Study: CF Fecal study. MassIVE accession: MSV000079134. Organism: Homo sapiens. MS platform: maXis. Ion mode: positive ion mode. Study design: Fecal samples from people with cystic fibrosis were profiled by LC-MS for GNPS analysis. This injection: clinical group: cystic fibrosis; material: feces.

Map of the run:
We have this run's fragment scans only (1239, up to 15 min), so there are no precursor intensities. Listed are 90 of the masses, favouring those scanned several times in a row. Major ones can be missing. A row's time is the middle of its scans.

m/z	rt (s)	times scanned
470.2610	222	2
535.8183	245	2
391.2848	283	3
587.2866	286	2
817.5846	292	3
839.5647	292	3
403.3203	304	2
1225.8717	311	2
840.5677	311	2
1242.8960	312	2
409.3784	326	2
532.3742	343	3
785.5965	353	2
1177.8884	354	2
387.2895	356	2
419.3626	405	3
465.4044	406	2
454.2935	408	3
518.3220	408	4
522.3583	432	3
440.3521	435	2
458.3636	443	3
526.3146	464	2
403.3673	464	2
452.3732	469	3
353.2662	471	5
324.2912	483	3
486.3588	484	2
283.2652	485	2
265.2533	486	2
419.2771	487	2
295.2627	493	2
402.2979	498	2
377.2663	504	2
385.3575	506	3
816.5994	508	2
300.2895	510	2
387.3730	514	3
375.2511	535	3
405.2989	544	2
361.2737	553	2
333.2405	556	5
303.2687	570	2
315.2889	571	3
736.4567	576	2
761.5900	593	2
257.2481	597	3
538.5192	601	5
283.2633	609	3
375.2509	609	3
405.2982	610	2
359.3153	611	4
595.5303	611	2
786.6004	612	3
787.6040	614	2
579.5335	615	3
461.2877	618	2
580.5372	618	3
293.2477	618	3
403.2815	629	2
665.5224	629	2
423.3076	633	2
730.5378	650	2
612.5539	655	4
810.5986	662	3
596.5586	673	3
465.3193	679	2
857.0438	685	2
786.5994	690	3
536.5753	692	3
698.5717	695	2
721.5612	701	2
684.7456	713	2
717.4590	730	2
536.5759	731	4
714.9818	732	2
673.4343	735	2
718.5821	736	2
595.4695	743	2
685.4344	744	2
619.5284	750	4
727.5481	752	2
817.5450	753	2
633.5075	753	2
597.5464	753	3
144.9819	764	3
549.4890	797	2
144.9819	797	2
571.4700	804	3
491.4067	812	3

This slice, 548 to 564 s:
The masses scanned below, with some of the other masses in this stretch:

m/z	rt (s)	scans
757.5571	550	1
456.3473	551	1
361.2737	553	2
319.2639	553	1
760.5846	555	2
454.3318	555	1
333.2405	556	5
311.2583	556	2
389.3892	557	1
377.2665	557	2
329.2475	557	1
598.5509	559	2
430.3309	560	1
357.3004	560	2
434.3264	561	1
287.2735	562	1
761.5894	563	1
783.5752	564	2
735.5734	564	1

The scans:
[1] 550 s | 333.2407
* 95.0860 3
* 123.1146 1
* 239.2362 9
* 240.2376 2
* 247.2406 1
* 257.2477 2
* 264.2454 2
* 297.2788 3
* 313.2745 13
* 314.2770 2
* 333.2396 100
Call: The ion is C19H34NaO3+. This ion alone may not settle the call.

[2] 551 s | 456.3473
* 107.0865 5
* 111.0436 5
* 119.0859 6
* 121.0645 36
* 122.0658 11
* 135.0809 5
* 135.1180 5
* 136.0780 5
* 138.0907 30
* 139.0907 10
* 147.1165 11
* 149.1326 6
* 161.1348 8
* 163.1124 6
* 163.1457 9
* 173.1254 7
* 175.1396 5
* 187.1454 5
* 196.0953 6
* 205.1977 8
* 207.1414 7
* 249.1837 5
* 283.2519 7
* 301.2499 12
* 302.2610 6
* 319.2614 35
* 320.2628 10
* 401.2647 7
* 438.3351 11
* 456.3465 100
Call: Fragments: 319.2614 C21H35O2+, 138.0907 C8H12NO+, 121.0645 C8H9O+. C29H46NO3+; most likely C29H45NO3 as [M+H]+. No structure assigned.

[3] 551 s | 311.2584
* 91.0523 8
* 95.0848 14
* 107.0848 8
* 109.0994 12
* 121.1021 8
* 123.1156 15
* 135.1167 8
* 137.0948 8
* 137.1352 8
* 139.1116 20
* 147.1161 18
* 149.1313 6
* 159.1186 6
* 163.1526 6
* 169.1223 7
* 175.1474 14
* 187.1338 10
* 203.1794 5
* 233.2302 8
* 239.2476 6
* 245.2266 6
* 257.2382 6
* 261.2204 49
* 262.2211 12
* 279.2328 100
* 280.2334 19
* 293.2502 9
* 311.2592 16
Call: Likely the lipid FA 18:2;O methyl ester (C19H34O3, [M+H]+).

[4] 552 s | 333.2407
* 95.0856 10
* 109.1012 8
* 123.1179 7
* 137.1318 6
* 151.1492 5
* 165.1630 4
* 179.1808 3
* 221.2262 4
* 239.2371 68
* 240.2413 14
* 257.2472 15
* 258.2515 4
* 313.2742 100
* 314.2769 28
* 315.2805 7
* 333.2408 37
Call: Elutes with scan 3, and together they fit one molecule, C19H34O3, as [M+H]+ there and [M+Na]+ here. So this ion is probably C19H34NaO3+.

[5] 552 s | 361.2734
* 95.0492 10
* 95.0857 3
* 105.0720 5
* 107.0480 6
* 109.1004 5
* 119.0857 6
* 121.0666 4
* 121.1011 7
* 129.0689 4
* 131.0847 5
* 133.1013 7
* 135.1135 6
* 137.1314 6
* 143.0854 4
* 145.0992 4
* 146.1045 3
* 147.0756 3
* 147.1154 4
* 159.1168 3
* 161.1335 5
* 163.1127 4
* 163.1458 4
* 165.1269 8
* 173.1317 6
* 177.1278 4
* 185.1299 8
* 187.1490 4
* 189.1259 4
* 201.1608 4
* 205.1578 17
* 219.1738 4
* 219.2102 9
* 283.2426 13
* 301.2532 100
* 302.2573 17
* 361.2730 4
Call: The ion is C23H37O3+.

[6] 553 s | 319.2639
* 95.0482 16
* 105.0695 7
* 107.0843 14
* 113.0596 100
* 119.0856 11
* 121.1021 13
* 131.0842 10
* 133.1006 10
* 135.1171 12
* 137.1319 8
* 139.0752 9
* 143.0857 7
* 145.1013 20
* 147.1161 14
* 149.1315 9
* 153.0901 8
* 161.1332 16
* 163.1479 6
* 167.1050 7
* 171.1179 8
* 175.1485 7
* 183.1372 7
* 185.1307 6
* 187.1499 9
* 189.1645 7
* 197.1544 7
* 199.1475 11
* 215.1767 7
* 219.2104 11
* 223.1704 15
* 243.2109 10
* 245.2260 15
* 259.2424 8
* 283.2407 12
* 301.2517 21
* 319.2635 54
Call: Assigned product ions: 301.2517 C21H33O+, 113.0596 C6H9O2+. The ion is C21H35O2+.

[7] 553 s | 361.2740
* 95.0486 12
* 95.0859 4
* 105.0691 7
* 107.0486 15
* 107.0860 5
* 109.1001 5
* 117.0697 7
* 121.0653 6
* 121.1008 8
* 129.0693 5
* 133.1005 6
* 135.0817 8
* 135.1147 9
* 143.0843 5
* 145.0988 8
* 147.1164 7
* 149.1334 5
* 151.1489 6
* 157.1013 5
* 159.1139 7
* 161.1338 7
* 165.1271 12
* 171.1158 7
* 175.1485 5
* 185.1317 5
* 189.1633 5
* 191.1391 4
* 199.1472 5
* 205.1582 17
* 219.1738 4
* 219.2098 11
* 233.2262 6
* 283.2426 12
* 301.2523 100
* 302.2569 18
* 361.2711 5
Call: Best ion formula, uncertain: C23H37O3+.

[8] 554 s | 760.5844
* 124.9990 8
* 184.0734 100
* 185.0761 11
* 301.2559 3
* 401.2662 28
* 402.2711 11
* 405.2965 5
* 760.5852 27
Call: PC 34:1, C42H82NO8P, [M+H]+; phosphatidylcholine by its class-specific fragments.

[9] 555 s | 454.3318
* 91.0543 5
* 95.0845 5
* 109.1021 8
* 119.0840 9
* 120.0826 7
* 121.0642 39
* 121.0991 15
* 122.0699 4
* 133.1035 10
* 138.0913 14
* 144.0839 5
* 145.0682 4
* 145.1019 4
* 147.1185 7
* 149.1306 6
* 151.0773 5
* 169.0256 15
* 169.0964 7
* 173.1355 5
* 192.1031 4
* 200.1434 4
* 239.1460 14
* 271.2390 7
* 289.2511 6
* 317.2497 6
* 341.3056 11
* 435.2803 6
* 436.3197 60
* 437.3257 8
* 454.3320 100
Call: C29H44NO3+; most likely C29H43NO3 as [M+H]+. No structure assigned.

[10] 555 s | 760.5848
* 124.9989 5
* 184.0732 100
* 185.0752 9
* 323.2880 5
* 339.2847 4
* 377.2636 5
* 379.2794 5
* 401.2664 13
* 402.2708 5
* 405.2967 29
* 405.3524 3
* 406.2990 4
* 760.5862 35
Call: [M+H]+ of PC 34:1, C42H82NO8P (rule-based lipid annotation). Sum composition; the individual chains are not resolved.

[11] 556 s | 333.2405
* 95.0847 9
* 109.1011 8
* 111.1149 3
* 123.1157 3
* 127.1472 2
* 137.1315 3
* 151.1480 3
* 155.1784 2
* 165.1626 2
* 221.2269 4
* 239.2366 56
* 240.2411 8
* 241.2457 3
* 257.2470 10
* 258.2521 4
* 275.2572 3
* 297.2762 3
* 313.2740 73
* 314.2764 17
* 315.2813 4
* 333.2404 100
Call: Appears at about the same time as scan 3, and together they fit one molecule, C19H34O3, as [M+H]+ there and [M+Na]+ here. That would make the ion C19H34NaO3+.

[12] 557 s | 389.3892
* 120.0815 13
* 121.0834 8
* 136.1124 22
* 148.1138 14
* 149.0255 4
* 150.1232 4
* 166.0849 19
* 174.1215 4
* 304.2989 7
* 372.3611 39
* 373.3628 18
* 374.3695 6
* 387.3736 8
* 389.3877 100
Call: Fragments: 372.3611 C26H46N+, 136.1124 C9H14N+, 120.0815 C8H10N+. Best ion formula, uncertain: C26H49N2+.

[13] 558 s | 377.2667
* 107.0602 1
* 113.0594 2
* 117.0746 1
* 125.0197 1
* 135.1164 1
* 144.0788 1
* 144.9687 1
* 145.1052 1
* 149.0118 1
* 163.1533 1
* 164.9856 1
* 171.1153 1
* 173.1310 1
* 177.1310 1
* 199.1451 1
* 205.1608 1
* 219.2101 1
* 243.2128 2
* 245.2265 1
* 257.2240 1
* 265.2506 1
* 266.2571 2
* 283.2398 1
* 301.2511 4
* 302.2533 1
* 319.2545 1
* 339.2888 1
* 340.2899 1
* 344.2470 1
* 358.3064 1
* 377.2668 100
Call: Best ion formula, uncertain: C21H38NaO4+. A better scan would help confirm this.

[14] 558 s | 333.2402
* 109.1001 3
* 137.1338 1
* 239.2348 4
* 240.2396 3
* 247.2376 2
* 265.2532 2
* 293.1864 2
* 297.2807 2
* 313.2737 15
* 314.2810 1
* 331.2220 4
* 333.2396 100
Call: Comes out with scan 3, and the two masses fit one molecule, C19H34O3, as [M+H]+ there and [M+Na]+ here. That would make the ion C19H34NaO3+.

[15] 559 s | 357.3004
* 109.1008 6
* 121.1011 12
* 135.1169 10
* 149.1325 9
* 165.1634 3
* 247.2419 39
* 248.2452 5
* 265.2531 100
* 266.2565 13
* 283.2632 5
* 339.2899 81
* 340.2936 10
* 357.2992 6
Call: Fragments: 339.2899 C21H39O3+, 265.2531 C18H33O+, 247.2419 C18H31+, 121.1011 C9H13+. [M+H]+ of MG 18:1, C21H40O4; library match, given at the level the spectrum supports. Class: monoacylglycerol.

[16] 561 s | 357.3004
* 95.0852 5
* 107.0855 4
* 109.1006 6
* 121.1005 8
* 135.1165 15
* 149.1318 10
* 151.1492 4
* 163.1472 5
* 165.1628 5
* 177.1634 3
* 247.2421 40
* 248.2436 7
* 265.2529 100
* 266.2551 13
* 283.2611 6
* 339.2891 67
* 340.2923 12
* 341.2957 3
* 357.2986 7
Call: Lipid MG 18:1 (C21H40O4, [M+H]+), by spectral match. Compound class: monoacylglycerol.

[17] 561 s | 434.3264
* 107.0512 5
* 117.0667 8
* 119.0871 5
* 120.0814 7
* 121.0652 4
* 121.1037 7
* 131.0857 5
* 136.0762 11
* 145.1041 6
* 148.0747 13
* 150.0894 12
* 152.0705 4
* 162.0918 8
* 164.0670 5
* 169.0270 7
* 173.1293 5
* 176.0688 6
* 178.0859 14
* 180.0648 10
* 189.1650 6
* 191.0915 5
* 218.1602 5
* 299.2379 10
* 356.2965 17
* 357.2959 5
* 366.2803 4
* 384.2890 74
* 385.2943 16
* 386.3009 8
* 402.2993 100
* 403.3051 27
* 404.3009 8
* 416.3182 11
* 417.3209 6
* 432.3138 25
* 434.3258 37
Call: Peaks explained: 402.2993 C25H40NO3+, 384.2890 C25H38NO2+, 356.2965 C24H38NO+, 178.0859 C10H12NO2+. The ion is C26H44NO4+.

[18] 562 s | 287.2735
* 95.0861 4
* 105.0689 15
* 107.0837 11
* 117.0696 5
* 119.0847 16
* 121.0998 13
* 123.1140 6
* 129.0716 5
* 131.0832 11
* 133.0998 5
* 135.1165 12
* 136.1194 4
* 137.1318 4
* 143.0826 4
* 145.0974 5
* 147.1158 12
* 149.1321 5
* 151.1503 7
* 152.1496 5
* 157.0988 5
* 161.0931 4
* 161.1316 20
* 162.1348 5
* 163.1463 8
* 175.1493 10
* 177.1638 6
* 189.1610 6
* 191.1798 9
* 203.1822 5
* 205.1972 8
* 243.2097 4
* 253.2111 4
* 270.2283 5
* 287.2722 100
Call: Best ion formula, uncertain: C21H35+. A better scan would help confirm this.

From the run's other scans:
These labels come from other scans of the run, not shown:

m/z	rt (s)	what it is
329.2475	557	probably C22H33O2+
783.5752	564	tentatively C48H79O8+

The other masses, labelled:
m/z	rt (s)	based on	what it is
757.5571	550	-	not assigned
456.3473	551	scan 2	probably C29H45NO3 [M+H]+
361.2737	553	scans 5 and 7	C23H37O3+
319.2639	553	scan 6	C21H35O2+
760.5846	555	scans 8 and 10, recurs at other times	PC 34:1, C42H82NO8P [M+H]+ (perhaps background, or a peak's tail)
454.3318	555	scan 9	probably C29H43NO3 [M+H]+
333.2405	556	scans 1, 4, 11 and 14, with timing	probably [M+Na]+ of the molecule that gives 311.2583 (likely FA 18:2;O methyl ester)
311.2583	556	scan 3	likely FA 18:2;O methyl ester, C19H34O3 [M+H]+
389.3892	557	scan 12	tentatively C26H49N2+
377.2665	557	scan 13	tentatively C21H38NaO4+
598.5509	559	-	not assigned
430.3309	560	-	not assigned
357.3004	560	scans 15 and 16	putatively MG 18:1, C21H40O4 [M+H]+
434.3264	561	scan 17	C26H44NO4+
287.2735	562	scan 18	tentatively C21H35+
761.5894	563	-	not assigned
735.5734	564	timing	probably [2M+Na]+ of the molecule that gives 357.3004 (putatively MG 18:1)

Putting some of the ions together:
- At 556 s, 2 masses probably come from one molecule, likely FA 18:2;O methyl ester (C19H34O3): 311.2583 [M+H]+ and 333.2405 [M+Na]+.
- At 560 s, 2 masses probably come from one molecule, putatively MG 18:1 (C21H40O4): 357.3004 [M+H]+ and 735.5734 [2M+Na]+.